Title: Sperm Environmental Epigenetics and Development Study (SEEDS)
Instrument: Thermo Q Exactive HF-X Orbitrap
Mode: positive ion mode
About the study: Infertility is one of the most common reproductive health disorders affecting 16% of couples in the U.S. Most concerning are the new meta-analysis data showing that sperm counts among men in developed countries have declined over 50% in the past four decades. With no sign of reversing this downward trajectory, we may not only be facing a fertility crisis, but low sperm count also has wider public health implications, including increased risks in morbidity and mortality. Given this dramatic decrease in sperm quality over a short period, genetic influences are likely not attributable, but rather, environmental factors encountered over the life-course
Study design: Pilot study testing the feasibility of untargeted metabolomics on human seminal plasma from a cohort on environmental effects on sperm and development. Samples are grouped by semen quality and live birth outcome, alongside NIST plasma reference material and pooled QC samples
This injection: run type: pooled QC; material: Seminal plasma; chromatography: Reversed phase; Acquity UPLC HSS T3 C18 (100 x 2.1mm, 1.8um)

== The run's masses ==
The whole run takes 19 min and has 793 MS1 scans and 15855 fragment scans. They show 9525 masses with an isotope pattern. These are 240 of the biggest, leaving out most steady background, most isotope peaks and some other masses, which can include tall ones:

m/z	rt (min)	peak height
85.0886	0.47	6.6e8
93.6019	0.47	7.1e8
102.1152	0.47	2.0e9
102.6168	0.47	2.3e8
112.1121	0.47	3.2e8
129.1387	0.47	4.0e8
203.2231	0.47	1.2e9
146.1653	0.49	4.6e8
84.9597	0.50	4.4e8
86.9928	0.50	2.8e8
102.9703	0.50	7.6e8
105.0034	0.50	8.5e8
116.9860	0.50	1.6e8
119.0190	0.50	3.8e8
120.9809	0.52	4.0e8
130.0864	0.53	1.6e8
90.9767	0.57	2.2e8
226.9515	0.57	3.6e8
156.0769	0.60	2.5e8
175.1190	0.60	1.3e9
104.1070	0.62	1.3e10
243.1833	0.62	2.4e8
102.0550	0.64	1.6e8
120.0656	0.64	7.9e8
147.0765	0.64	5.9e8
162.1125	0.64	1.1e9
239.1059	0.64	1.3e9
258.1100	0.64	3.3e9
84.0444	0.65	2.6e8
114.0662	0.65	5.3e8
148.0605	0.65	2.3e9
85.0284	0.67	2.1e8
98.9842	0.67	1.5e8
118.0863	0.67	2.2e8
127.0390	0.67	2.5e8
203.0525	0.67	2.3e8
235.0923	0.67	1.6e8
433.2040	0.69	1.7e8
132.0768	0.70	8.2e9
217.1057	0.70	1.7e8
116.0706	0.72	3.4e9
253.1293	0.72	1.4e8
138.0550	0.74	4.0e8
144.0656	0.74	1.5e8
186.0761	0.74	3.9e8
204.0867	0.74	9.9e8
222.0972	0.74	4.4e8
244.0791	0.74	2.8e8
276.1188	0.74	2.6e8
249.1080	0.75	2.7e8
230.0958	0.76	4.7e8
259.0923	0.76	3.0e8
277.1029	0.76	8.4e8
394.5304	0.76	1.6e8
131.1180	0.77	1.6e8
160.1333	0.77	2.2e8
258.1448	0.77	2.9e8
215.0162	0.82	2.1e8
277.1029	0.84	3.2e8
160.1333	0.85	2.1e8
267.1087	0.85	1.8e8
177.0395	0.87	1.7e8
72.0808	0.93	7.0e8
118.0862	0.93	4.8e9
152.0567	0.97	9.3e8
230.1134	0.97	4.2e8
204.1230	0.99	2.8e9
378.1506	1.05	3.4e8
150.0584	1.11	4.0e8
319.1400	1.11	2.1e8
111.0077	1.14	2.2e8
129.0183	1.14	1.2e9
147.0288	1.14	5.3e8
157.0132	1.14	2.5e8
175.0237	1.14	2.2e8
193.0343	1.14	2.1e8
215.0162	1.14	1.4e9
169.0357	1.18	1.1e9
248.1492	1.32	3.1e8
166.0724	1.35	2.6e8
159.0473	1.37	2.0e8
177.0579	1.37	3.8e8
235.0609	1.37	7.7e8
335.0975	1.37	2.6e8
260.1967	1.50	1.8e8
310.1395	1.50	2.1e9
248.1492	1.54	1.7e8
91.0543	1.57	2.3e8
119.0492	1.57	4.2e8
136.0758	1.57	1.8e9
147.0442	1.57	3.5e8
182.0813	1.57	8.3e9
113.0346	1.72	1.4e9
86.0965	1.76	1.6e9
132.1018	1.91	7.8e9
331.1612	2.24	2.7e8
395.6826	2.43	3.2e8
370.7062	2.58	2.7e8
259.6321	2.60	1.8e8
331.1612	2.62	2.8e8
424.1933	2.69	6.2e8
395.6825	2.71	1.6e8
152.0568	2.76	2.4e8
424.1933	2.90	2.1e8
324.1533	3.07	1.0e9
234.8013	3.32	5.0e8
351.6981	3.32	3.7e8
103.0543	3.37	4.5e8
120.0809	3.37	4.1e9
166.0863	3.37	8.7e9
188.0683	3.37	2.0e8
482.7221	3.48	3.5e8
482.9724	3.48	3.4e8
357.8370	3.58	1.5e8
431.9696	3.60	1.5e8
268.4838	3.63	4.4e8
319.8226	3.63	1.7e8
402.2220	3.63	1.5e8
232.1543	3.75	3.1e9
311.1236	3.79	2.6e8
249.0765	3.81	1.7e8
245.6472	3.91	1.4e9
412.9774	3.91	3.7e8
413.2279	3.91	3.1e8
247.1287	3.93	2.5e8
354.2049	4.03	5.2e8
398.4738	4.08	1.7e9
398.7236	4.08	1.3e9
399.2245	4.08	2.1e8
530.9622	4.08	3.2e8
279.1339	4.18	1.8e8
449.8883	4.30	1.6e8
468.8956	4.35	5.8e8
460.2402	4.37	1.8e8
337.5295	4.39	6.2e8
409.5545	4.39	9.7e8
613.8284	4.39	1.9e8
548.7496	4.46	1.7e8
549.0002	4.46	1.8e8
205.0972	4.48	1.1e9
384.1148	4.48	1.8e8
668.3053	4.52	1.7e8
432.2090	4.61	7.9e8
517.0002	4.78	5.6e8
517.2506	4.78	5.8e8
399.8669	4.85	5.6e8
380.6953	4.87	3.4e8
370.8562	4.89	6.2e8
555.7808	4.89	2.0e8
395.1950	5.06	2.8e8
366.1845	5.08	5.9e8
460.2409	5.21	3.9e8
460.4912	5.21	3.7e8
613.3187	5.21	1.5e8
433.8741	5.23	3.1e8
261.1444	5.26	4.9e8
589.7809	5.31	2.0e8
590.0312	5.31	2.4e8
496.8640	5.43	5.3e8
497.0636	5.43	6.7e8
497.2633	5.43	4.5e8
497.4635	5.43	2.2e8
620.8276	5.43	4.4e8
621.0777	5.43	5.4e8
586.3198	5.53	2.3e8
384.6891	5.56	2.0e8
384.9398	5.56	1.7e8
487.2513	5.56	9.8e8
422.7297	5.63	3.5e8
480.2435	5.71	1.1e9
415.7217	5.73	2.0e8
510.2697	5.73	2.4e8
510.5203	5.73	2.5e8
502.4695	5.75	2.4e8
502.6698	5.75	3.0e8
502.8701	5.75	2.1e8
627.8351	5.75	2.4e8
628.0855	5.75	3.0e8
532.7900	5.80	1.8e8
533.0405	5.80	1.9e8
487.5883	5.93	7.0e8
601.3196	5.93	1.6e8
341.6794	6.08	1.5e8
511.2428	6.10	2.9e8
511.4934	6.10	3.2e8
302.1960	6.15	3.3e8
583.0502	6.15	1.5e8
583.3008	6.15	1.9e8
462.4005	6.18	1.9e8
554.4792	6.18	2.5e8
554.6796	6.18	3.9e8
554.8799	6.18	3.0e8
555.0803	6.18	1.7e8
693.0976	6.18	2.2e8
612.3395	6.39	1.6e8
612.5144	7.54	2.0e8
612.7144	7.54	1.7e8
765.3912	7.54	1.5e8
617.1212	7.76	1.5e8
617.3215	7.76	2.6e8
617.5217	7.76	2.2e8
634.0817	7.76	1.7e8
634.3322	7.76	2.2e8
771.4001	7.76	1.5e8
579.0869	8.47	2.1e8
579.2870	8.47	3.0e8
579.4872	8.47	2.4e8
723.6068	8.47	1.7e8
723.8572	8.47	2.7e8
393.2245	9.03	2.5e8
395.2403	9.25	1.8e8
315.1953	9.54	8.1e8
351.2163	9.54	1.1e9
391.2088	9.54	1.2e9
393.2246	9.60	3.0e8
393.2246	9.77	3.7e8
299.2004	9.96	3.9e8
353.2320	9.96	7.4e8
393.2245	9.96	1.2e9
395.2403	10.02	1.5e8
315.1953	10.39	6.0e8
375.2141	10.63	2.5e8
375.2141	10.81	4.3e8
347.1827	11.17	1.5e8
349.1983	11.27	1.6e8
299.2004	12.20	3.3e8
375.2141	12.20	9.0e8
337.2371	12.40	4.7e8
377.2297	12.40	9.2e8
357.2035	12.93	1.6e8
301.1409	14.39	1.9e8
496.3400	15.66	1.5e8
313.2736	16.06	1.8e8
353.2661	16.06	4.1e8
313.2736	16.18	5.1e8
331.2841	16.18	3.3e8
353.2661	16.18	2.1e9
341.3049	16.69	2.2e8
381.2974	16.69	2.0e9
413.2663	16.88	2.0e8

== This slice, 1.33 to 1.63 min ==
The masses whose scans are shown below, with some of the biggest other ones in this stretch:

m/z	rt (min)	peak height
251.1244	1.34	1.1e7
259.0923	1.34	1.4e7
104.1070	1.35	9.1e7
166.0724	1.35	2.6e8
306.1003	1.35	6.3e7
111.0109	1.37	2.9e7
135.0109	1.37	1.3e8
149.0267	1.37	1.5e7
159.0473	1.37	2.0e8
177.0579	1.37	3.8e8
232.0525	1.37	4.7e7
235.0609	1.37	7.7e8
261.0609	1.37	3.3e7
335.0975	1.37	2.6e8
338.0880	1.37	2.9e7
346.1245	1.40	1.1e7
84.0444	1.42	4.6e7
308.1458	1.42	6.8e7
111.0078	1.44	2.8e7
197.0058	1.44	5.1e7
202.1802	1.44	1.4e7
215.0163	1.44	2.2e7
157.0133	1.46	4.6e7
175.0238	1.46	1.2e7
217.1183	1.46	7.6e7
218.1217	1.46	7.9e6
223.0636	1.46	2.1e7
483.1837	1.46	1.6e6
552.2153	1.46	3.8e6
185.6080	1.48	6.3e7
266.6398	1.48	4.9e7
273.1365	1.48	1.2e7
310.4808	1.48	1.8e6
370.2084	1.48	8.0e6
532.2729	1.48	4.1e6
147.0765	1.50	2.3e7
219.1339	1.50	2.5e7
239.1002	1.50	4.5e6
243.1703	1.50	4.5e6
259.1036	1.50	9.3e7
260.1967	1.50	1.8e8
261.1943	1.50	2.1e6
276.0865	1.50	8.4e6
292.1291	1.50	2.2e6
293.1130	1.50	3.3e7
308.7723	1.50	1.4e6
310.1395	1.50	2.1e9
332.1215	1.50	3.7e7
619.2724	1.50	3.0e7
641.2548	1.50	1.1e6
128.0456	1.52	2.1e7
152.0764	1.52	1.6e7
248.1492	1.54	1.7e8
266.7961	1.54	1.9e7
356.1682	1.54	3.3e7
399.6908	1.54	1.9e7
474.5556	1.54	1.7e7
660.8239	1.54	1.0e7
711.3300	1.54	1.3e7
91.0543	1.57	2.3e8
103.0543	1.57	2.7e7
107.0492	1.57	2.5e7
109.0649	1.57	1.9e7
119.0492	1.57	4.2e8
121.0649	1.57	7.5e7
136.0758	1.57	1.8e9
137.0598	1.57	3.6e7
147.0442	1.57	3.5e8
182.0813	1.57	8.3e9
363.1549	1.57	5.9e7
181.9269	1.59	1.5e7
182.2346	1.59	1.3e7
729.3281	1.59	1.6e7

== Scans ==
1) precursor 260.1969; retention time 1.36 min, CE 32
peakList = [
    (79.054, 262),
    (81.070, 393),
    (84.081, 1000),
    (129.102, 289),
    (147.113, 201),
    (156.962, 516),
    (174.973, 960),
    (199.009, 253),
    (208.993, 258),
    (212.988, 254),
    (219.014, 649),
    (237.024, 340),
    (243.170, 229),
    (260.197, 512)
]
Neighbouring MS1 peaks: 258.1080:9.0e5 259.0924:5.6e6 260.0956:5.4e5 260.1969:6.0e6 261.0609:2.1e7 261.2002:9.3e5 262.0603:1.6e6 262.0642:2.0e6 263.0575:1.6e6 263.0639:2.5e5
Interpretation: Ion C12H26N3O3+, likely [M+H]+ of C12H25N3O3; structure open. Some main peaks are unassigned, so the spectrum may be mixed.

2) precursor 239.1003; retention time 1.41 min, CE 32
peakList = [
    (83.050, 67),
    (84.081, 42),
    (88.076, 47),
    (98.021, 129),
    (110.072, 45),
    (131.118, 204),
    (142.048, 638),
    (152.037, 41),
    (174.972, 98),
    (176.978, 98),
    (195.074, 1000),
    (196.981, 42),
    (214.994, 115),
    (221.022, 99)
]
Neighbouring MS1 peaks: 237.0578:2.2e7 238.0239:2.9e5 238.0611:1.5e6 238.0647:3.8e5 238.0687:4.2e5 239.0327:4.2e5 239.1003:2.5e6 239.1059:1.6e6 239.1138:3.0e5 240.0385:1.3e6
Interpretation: Fragments with one fitting formula: 131.118 C6H15N2O+, 83.050 C5H7O+. Formula candidates: C9H16N2NaO4+, score 0.23. The spectrum may be mixed.

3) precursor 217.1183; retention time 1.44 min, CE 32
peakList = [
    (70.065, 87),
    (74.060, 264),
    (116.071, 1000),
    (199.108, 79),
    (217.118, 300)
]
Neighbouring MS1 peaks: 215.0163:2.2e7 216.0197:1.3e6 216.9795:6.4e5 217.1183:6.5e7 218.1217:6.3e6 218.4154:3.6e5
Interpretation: [M+H]+ of H-thr-pro-oh (C9H16N2O4); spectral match. CC(O)C(N)C(=O)N1CCCC1C(=O)O.
Peak formulas, by exact mass: m/z 70.065 C4H8N+ pyrrolinium (proline/pyrrolidine immonium); m/z 74.060 C3H8NO+; m/z 116.071 C5H10NO2+ (*N1CCCC1C(=O)O); m/z 199.108 C9H15N2O3+; m/z 217.118 precursor

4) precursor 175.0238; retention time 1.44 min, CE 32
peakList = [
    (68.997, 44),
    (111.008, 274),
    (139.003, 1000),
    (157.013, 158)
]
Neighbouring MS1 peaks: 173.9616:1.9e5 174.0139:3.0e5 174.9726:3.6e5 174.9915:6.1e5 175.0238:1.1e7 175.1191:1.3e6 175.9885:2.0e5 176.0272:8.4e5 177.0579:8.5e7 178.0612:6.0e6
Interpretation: Ion C6H7O6+, likely [M+H]+ of C6H6O6; structure open.
Peak formulas, by exact mass: m/z 68.997 C3HO2+; m/z 111.008 C5H3O3+; m/z 157.013 C6H5O5+
Ranked candidates: Aconitic acid, O=C(O)C=C(CC(=O)O)C(=O)O as [M+H]+, p=44%; 3,4-dihydroxyhexa-2,4-dienedioic acid, O=C(O)C=C(O)C(O)=CC(=O)O as [M+H]+, p=18%; Citric acid, O=C(O)CC(O)(CC(=O)O)C(=O)O as [M+H-H2O]+, p=15%; 4,5,6-trihydroxycyclohexane-1,2,3-trione, O=C1C(=O)C(O)C(O)C(O)C1=O as [M+H]+, p=4%; not listed, p=19%

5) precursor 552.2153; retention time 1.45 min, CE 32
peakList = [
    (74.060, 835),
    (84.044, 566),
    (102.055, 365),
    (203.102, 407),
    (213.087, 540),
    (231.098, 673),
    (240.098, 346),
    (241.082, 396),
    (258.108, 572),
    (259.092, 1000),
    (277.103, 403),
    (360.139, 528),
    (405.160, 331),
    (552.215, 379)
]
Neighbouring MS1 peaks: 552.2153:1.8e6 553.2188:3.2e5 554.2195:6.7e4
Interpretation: Ion C20H34N5O13+, likely [M+H]+ of C20H33N5O13; structure open.
Peak formulas, by exact mass: m/z 74.060 C3H8NO+; m/z 84.044 C4H6NO+; m/z 102.055 C4H8NO2+; m/z 203.102 C8H15N2O4+; m/z 213.087 C9H13N2O4+; m/z 231.098 C9H15N2O5+; m/z 240.098 C10H14N3O4+; m/z 241.082 C10H13N2O5+; m/z 258.108 C10H16N3O5+; m/z 259.092 C10H15N2O6+; m/z 277.103 C10H17N2O7+; m/z 360.139 C14H22N3O8+; m/z 405.160 C14H29O13+; m/z 552.215 precursor
Ranked candidates for C20H33N5O13 [M+H]+: CC(O)C(NC(=O)C(CO)NC(=O)C(N)CO)C(=O)NC(CCC(=O)O)C(=O)NC(CCC(=O)O)C(=O)O (in silico), p=10%; not listed, p=90%

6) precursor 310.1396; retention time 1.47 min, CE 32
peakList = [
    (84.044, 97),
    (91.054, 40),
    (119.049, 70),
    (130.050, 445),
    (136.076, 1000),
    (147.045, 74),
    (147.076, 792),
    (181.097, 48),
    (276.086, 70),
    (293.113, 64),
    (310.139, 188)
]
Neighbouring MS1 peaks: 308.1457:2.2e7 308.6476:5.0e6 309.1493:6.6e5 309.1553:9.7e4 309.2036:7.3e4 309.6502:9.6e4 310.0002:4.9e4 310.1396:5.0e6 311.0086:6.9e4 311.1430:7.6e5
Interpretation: Composition C14H20N3O5+; not identified further. Class: Carboxylic acids and derivatives.
Peak formulas, by exact mass: m/z 84.044 C4H6NO+; m/z 91.054 C7H7+; m/z 119.049 C8H7O+; m/z 130.050 C5H8NO3+; m/z 136.076 C8H10NO+; m/z 147.076 C5H11N2O3+; m/z 181.097 C9H13N2O2+; m/z 293.113 C14H17N2O5+; m/z 310.139 precursor

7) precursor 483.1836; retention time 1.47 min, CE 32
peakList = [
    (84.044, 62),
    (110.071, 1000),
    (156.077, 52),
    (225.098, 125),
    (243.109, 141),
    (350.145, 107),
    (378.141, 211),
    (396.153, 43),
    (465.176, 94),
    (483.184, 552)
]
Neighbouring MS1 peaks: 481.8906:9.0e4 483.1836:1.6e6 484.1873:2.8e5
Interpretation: Fragments with one fitting formula: 156.077 C6H10N3O2+, 110.071 C5H8N3+, 84.044 C4H6NO+. Commonly read as 110.071 (histidine immonium), though other structures fit.

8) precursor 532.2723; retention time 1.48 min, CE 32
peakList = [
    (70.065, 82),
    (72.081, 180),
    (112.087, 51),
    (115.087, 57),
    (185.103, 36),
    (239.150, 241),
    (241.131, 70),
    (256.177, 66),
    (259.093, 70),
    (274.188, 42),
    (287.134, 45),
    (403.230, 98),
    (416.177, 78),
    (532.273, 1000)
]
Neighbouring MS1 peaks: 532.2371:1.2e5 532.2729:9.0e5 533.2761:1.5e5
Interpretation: Ion C21H38N7O9+, likely [M+H]+ of C21H37N7O9; structure open.
Peak formulas, by exact mass: m/z 70.065 C4H8N+; m/z 72.081 C4H10N+; m/z 112.087 C5H10N3+; m/z 115.087 C5H11N2O+; m/z 185.103 C7H13N4O2+; m/z 239.150 C11H19N4O2+; m/z 256.177 C11H22N5O2+; m/z 259.093 C10H15N2O6+; m/z 274.188 C11H24N5O3+; m/z 403.230 C16H31N6O6+; m/z 416.177 C16H26N5O8+; m/z 532.273 precursor
Ranked candidates for C21H37N7O9 [M+H]+: CC(C)C(N)C(=O)NC(CCCNC(=N)N)C(=O)NC(CCC(=O)O)C(=O)NC(CCC(=O)O)C(=O)O (in silico), p=13%; not listed, p=87%

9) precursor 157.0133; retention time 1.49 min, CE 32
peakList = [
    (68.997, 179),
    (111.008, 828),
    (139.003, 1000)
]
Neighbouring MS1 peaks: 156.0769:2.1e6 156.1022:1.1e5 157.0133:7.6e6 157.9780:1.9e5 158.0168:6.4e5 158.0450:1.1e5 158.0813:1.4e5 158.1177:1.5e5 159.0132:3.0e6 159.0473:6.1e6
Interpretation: Comes out with scan 4, and the two masses fit one molecule, C6H6O6, as [M+H]+ there and [M+H-H2O]+ here. So this ion is probably C6H5O5+.
Peak formulas, by exact mass: m/z 68.997 C3HO2+; m/z 111.008 C5H3O3+

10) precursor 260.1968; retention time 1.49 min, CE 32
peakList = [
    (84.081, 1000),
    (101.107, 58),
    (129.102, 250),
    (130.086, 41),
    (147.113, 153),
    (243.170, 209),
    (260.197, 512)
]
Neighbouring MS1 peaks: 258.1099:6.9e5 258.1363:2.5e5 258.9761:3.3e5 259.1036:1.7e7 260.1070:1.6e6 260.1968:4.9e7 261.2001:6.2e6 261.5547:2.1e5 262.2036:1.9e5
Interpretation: C12H25N3O3, seen as [M+H]+. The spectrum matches H-Lys-Leu-OH, CC(C)CC(NC(=O)C(N)CCCCN)C(=O)O (MSI level 2). The isomer Lysyl-Isoleucine (CCC(C)C(NC(=O)C(N)CCCCN)C(=O)O) fits about as well.
Peak formulas, by exact mass: m/z 84.081 C5H10N+; m/z 101.107 C5H13N2+; m/z 129.102 C6H13N2O+; m/z 130.086 C6H12NO2+; m/z 147.113 C6H15N2O2+; m/z 243.170 C12H23N2O3+; m/z 260.197 precursor

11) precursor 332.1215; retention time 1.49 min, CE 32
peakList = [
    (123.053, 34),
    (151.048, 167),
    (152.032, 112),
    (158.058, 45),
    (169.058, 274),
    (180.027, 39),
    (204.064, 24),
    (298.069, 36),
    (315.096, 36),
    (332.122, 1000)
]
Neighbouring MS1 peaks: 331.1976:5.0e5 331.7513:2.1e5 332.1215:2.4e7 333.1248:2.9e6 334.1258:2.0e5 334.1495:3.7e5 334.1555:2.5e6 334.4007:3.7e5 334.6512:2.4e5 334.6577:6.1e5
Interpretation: Appears at about the same time as scan 6, and together they fit one molecule, C14H19N3O5, as [M+H]+ there and [M+Na]+ here. Likely tyrosylglutamine, NC(=O)CCC(NC(=O)C(N)Cc1ccc(O)cc1)C(=O)O or a close isomer (C14H19N3O5, [M+Na]+). Class: Carboxylic acids and derivatives.
Peak formulas, by exact mass: m/z 123.053 C4H8N2NaO+; m/z 151.048 C5H8N2NaO2+; m/z 152.032 C5H7NNaO3+; m/z 158.058 C8H9NNaO+; m/z 169.058 C5H10N2NaO3+; m/z 180.027 C6H7NNaO4+; m/z 204.064 C9H11NNaO3+; m/z 315.096 C14H16N2NaO5+; m/z 332.122 precursor

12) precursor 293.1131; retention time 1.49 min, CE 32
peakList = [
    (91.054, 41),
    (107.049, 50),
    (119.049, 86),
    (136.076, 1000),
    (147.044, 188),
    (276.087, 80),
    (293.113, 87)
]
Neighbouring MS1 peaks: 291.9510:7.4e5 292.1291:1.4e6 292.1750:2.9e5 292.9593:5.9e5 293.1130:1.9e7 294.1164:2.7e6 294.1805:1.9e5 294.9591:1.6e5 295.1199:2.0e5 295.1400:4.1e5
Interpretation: Comes out with scan 6, and the two masses fit one molecule, C14H19N3O5, as [M+H]+ there and [M+H-NH3]+ here. The ion is then C14H17N2O5+.
Peak formulas, by exact mass: m/z 91.054 C7H7+; m/z 119.049 C8H7O+; m/z 136.076 C8H10NO+; m/z 147.044 C9H7O2+; m/z 276.087 C14H14NO5+; m/z 293.113 precursor

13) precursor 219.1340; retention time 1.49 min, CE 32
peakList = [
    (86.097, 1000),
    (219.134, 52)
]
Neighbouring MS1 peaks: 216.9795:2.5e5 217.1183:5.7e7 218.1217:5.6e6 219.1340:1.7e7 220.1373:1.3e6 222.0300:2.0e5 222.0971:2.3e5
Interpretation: Composition C9H19N2O4+; not identified further. Class: Carboxylic acids and derivatives.
Peak formulas, by exact mass: m/z 86.097 C5H12N+; m/z 219.134 precursor

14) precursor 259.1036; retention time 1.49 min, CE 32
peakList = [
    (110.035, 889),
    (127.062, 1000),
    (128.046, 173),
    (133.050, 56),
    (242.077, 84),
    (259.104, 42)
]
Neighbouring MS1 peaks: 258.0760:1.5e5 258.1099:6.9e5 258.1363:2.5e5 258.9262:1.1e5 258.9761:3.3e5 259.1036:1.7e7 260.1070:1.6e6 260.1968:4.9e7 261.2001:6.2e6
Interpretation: Neutral formula C9H14N4O5 ([M+H]+); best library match Acadesine, SMILES N=C(O)c1ncn(C2OC(CO)C(O)C2O)c1N.
Peak formulas, by exact mass: m/z 110.035 C4H4N3O+; m/z 127.062 C4H7N4O+ (*n1cnc(C(=N)O)c1N); m/z 128.046 C4H6N3O2+; m/z 133.050 C5H9O4+ (*C1OC(CO)C(O)C1O); m/z 242.077 C9H12N3O5+; m/z 259.104 precursor

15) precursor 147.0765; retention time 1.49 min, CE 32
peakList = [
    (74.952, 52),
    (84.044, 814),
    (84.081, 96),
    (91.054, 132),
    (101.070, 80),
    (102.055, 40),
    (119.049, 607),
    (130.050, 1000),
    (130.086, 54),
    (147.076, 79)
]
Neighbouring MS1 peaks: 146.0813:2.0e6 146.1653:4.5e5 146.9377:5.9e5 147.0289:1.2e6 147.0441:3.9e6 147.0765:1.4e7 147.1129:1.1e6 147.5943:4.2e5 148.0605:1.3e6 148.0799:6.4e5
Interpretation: Appears at about the same time as scan 6, whose fragments include this mass, so it may be a piece formed before the scan. Going by this scan only: Best structure, with high confidence: Glutamine, NC(=O)CCC(N)C(=O)O (C5H10N2O3, [M+H]+).
Peak formulas, by exact mass: m/z 84.044 C4H6NO+; m/z 101.070 C4H9N2O+; m/z 102.055 C4H8NO2+; m/z 130.050 C5H8NO3+; m/z 147.076 precursor
Ranked candidates for C5H10N2O3 [M+H]+: Glutamine, NC(=O)CCC(N)C(=O)O, p=93%; not listed, p=7%

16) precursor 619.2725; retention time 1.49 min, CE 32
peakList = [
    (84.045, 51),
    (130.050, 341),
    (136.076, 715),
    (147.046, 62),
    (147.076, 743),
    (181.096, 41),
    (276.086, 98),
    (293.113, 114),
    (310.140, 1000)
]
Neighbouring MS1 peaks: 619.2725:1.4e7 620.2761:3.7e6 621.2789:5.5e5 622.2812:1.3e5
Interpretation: Comes out with scan 11, and the two masses fit one molecule, C14H19N3O5, as [M+Na]+ there and [2M+H]+ here. The ion is then C28H39N6O10+.
Peak formulas, by exact mass: m/z 84.045 C4H6NO+; m/z 130.050 C5H8NO3+; m/z 136.076 C8H10NO+; m/z 147.076 C5H11N2O3+; m/z 276.086 C14H14NO5+; m/z 293.113 C14H17N2O5+; m/z 310.140 C14H20N3O5+

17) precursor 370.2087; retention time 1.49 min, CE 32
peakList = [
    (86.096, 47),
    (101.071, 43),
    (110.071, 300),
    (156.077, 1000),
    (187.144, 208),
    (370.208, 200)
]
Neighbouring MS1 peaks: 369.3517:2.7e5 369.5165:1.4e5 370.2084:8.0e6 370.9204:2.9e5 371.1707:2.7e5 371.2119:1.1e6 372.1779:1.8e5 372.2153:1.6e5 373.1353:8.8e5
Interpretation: Tentatively CC(C)CC(N)C(=O)NC(C(=O)NC(Cc1cnc[nH]1)C(=O)O)C(C)O or a related isomer (C16H27N5O5, [M+H]+).
Peak formulas, by exact mass: m/z 86.096 C5H12N+; m/z 101.071 C4H9N2O+; m/z 110.071 C5H8N3+; m/z 156.077 C6H10N3O2+; m/z 187.144 C9H19N2O2+; m/z 370.208 precursor

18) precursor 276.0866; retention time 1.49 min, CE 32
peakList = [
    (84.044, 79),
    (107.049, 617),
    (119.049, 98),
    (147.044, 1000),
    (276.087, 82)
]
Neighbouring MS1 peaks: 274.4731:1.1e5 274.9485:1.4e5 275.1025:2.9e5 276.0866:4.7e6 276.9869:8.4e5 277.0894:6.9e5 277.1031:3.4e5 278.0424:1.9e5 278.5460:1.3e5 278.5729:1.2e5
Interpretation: Composition C14H14NO5+; not identified further.
Peak formulas, by exact mass: m/z 84.044 C4H6NO+; m/z 107.049 C7H7O+; m/z 119.049 C8H7O+; m/z 147.044 C9H7O2+; m/z 276.087 precursor
Ranked candidates for C14H15NO6 [M+H-H2O]+: O=C(O)CCC(NC(=O)C=Cc1ccc(O)cc1)C(=O)O, p=11%; O=C(O)C1CCC(=O)N1C(Cc1ccc(O)cc1)C(=O)O (in silico), p=3%; not listed, p=86%

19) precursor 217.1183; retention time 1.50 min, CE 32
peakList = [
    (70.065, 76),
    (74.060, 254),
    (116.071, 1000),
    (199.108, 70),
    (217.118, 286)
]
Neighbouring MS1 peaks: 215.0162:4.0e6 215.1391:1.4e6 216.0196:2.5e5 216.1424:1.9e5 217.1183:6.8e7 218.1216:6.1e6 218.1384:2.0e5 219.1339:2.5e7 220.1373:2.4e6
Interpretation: C9H16N2O4, seen as [M+H]+. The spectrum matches H-thr-pro-oh, CC(O)C(N)C(=O)N1CCCC1C(=O)O (MSI level 2).
Peak formulas, by exact mass: m/z 70.065 C4H8N+ pyrrolinium (proline/pyrrolidine immonium); m/z 74.060 C3H8NO+; m/z 116.071 C5H10NO2+ (*N1CCCC1C(=O)O); m/z 199.108 C9H15N2O3+; m/z 217.118 precursor

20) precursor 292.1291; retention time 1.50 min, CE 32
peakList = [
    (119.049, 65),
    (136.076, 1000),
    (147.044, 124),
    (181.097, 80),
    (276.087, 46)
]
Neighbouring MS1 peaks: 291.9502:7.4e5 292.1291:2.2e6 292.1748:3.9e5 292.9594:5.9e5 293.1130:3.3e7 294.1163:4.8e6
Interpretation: Composition C14H18N3O4+; not identified further.
Peak formulas, by exact mass: m/z 119.049 C8H7O+; m/z 136.076 C8H10NO+; m/z 147.044 C9H7O2+; m/z 181.097 C9H13N2O2+
Ranked candidates: NC(Cc1ccc(O)cc1)C(=O)NC1CCC(=O)NC1=O as [M+H]+, p=15%; tyrosylglutamine, NC(=O)CCC(NC(=O)C(N)Cc1ccc(O)cc1)C(=O)O as [M+H-H2O]+, p=13%; not listed, p=72%

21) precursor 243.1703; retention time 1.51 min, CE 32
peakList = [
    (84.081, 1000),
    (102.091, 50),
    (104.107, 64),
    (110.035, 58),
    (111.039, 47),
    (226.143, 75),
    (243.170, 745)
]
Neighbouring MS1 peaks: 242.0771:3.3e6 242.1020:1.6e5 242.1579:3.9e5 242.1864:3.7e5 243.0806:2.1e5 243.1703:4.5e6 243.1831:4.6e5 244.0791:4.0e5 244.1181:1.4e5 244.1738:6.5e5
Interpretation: Elutes with scan 10, and together they fit one molecule, C12H25N3O3, as [M+H]+ there and [M+H-NH3]+ here. So this ion is probably C12H23N2O3+.
Peak formulas, by exact mass: m/z 84.081 C5H10N+; m/z 102.091 C5H12NO+; m/z 104.107 C5H14NO+; m/z 226.143 C12H20NO3+; m/z 243.170 precursor

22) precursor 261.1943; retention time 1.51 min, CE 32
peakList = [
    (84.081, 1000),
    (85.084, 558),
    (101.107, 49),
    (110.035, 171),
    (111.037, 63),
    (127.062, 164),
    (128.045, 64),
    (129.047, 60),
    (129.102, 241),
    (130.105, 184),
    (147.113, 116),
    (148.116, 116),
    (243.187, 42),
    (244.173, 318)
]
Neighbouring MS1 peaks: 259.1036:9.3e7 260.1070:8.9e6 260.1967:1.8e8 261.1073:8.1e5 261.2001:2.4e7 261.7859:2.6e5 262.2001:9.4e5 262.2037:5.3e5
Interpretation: Fragments with one fitting formula: 147.113 C6H15N2O2+, 129.102 C6H13N2O+, 84.081 C5H10N+. Commonly read as 84.081 (lysine or pipecolate immonium), though other structures fit. The spectrum may be mixed.

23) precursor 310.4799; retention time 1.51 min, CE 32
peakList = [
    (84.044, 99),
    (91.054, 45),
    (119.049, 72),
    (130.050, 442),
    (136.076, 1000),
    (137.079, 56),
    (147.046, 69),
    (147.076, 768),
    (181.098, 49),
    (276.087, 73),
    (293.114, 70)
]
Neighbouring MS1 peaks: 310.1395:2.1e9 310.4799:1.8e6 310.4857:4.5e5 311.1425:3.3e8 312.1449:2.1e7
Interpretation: Fragments with one fitting formula: 84.044 C4H6NO+. The spectrum may be mixed.

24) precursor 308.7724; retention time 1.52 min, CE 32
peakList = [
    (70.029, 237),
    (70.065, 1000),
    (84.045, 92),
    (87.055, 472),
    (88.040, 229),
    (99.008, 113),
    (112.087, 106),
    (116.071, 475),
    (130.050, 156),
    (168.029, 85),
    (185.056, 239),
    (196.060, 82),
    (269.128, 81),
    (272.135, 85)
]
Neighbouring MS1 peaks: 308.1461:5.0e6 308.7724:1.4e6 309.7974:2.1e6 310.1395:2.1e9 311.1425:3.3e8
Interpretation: Fragments with one fitting formula: 99.008 C4H3O3+, 88.040 C3H6NO2+, 87.055 C3H7N2O+, 84.045 C4H6NO+, 70.065 C4H8N+, 70.029 C3H4NO+. Commonly read as 70.065 (proline immonium), though other structures fit. The spectrum may be mixed.

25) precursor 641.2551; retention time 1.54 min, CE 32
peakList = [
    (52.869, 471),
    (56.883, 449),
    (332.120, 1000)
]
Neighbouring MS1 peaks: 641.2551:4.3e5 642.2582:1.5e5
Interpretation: Appears at about the same time as scan 11, and together they fit one molecule, C14H19N3O5, as [M+Na]+ there and [2M+Na]+ here. Likely tyrosylglutamine, NC(=O)CCC(NC(=O)C(N)Cc1ccc(O)cc1)C(=O)O or a close isomer (C14H19N3O5, [2M+Na]+). Class: Carboxylic acids and derivatives. This ion alone may not settle the call.

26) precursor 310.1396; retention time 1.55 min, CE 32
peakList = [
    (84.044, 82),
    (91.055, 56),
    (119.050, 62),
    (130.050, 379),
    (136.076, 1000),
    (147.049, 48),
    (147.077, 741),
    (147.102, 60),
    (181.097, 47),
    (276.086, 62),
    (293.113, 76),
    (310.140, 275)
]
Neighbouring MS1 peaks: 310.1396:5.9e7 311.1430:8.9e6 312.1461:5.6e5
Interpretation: Elutes with scan 11, and together they fit one molecule, C14H19N3O5, as [M+Na]+ there and [M+H]+ here. That would make the ion C14H20N3O5+.
Peak formulas, by exact mass: m/z 84.044 C4H6NO+; m/z 91.055 C7H7+; m/z 119.050 C8H7O+; m/z 130.050 C5H8NO3+; m/z 136.076 C8H10NO+; m/z 147.077 C5H11N2O3+; m/z 147.102 C7H15O3+; m/z 181.097 C9H13N2O2+; m/z 293.113 C14H17N2O5+; m/z 310.140 precursor

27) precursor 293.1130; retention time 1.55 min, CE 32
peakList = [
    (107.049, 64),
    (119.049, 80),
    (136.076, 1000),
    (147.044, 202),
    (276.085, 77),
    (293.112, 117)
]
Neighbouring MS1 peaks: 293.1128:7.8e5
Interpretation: Appears at about the same time as scan 6, and together they fit one molecule, C14H19N3O5, as [M+H]+ there and [M+H-NH3]+ here. That would make the ion C14H17N2O5+.
Peak formulas, by exact mass: m/z 107.049 C7H7O+; m/z 119.049 C8H7O+; m/z 136.076 C8H10NO+; m/z 147.044 C9H7O2+; m/z 293.112 precursor
Ranked candidates: NC(Cc1ccc(O)cc1)C(=O)N1C(=O)CCC1C(=O)O as [M+H]+ (in silico), p=14%; tyrosylglutamic acid, NC(Cc1ccc(O)cc1)C(=O)NC(CCC(=O)O)C(=O)O as [M+H-H2O]+, p=12%; not listed, p=74%

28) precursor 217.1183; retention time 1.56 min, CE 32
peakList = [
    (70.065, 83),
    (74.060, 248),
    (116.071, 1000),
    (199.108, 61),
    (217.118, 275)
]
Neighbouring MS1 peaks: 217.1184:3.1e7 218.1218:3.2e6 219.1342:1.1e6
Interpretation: H-thr-pro-oh, C9H16N2O4, [M+H]+, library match (level 2). SMILES CC(O)C(N)C(=O)N1CCCC1C(=O)O.
Peak formulas, by exact mass: m/z 70.065 C4H8N+ pyrrolinium (proline/pyrrolidine immonium); m/z 74.060 C3H8NO+; m/z 116.071 C5H10NO2+ (*N1CCCC1C(=O)O); m/z 199.108 C9H15N2O3+; m/z 217.118 precursor

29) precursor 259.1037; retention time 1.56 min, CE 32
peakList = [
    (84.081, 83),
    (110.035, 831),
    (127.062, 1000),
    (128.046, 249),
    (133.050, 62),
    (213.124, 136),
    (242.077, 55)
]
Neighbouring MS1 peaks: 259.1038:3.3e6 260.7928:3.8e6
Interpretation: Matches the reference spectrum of Acadesine. Formula C9H14N4O5, ion [M+H]+, structure N=C(O)c1ncn(C2OC(CO)C(O)C2O)c1N.
Peak formulas, by exact mass: m/z 110.035 C4H4N3O+; m/z 127.062 C4H7N4O+ (*n1cnc(C(=N)O)c1N); m/z 128.046 C4H6N3O2+; m/z 133.050 C5H9O4+ (*C1OC(CO)C(O)C1O); m/z 242.077 C9H12N3O5+

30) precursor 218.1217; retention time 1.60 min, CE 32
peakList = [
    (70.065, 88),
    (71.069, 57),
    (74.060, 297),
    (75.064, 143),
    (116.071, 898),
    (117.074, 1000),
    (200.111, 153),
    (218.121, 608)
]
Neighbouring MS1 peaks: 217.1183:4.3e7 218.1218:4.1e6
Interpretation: Composition C9H17N2O4+; not identified further. The selected precursor is its M+1 isotope peak.

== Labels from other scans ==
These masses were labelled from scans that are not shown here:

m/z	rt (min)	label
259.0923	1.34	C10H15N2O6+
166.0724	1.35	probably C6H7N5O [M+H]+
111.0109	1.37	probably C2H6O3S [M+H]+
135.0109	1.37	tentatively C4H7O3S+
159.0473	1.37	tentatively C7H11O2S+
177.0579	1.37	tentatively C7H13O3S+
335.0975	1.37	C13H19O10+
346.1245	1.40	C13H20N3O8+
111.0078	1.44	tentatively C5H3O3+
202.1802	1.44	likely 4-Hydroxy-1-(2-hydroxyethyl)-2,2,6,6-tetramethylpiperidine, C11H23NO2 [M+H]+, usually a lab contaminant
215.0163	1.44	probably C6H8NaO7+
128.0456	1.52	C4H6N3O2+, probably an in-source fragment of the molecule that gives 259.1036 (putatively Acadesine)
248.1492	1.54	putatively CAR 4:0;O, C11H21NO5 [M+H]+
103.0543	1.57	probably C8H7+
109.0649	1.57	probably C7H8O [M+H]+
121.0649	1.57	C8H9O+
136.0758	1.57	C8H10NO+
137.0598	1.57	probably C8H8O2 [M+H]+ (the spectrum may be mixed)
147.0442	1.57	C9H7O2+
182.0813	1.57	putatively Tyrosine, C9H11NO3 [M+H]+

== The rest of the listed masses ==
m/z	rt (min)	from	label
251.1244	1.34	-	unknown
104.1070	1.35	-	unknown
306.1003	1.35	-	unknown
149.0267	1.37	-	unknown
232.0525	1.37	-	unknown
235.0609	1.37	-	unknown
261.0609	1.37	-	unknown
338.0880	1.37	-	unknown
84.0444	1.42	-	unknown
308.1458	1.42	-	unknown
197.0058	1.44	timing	probably [M+Na]+ of the molecule that gives 175.0238 (C6H6O6)
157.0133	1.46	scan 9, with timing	probably [M+H-H2O]+ of the molecule that gives 175.0238 (C6H6O6)
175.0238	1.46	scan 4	probably C6H6O6 [M+H]+
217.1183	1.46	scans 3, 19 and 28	putatively H-thr-pro-oh, C9H16N2O4 [M+H]+
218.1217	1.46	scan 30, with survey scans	probably an isotope peak of 217.1183
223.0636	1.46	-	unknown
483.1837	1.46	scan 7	unknown
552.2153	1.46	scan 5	probably C20H33N5O13 [M+H]+
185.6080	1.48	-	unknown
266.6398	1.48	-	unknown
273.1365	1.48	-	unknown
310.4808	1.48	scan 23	unknown
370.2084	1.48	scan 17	tentatively CC(C)CC(N)C(=O)NC(C(=O)NC(Cc1cnc[nH]1)C(=O)O)C(C)O or an isomer, C16H27N5O5 [M+H]+
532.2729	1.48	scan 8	probably C21H37N7O9 [M+H]+
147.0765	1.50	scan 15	Glutamine, C5H10N2O3 [M+H]+
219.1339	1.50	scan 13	C9H19N2O4+
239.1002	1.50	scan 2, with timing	probably [M+Na]+ of the molecule that gives 217.1183 (putatively H-thr-pro-oh)
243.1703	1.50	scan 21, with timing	probably [M+H-NH3]+ of the molecule that gives 260.1967 (putatively H-Lys-Leu-OH or an isomer)
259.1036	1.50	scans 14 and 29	putatively Acadesine, C9H14N4O5 [M+H]+
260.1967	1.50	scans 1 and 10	putatively H-Lys-Leu-OH or an isomer, C12H25N3O3 [M+H]+
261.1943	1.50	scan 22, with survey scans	probably an isotope peak of 260.1967
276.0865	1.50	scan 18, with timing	probably [M+H-NH3]+ of the molecule that gives 293.1130 (C14H16N2O5)
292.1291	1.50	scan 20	C14H18N3O4+
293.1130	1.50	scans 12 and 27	probably C14H16N2O5 [M+H]+
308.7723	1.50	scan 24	unknown
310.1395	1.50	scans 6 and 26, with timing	probably [M+H]+ of the molecule that gives 332.1215 (likely tyrosylglutamine or an isomer)
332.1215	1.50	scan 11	likely tyrosylglutamine or an isomer, C14H19N3O5 [M+Na]+
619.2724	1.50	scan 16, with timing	probably [2M+H]+ of the molecule that gives 332.1215 (likely tyrosylglutamine or an isomer)
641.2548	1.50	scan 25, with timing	probably [2M+Na]+ of the molecule that gives 332.1215 (likely tyrosylglutamine or an isomer)
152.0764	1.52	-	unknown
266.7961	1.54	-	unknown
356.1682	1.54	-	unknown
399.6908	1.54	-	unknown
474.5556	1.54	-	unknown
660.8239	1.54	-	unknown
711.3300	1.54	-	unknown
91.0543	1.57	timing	probably [M+H-H2O]+ of the molecule that gives 109.0649 (C7H8O)
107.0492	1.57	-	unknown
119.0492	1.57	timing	probably [M+H-H2O]+ of the molecule that gives 137.0598 (C8H8O2)
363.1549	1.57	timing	probably [2M+H]+ of the molecule that gives 182.0813 (putatively Tyrosine)
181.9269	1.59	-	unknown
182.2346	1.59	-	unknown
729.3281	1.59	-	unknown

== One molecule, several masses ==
- At 1.46 min, 2 masses probably come from one molecule, putatively H-thr-pro-oh (C9H16N2O4): 217.1183 [M+H]+ and 239.1002 [M+Na]+.
- At 1.46 min, 3 masses probably come from one molecule, C6H6O6: 175.0238 [M+H]+, 197.0058 [M+Na]+ and 157.0133 [M+H-H2O]+.
- At 1.50 min, 2 masses probably come from one molecule, putatively H-Lys-Leu-OH or an isomer (C12H25N3O3): 260.1967 [M+H]+ and 243.1703 [M+H-NH3]+.
- At 1.50 min, 2 masses probably come from one molecule, putatively Acadesine (C9H14N4O5): 259.1036 [M+H]+ and 128.0456 fragment.
- At 1.50 min, 4 masses probably come from one molecule, likely tyrosylglutamine or an isomer (C14H19N3O5): 332.1215 [M+Na]+, 310.1395 [M+H]+, 619.2724 [2M+H]+ and 641.2548 [2M+Na]+.
- At 1.50 min, 2 masses probably come from one molecule, C14H16N2O5: 293.1130 [M+H]+ and 276.0865 [M+H-NH3]+.
- At 1.57 min, 2 masses probably come from one molecule, putatively Tyrosine (C9H11NO3): 182.0813 [M+H]+ and 363.1549 [2M+H]+.
- At 1.57 min, 2 masses probably come from one molecule, C8H8O2: 137.0598 [M+H]+ and 119.0492 [M+H-H2O]+.
- At 1.57 min, 2 masses probably come from one molecule, C7H8O: 109.0649 [M+H]+ and 91.0543 [M+H-H2O]+.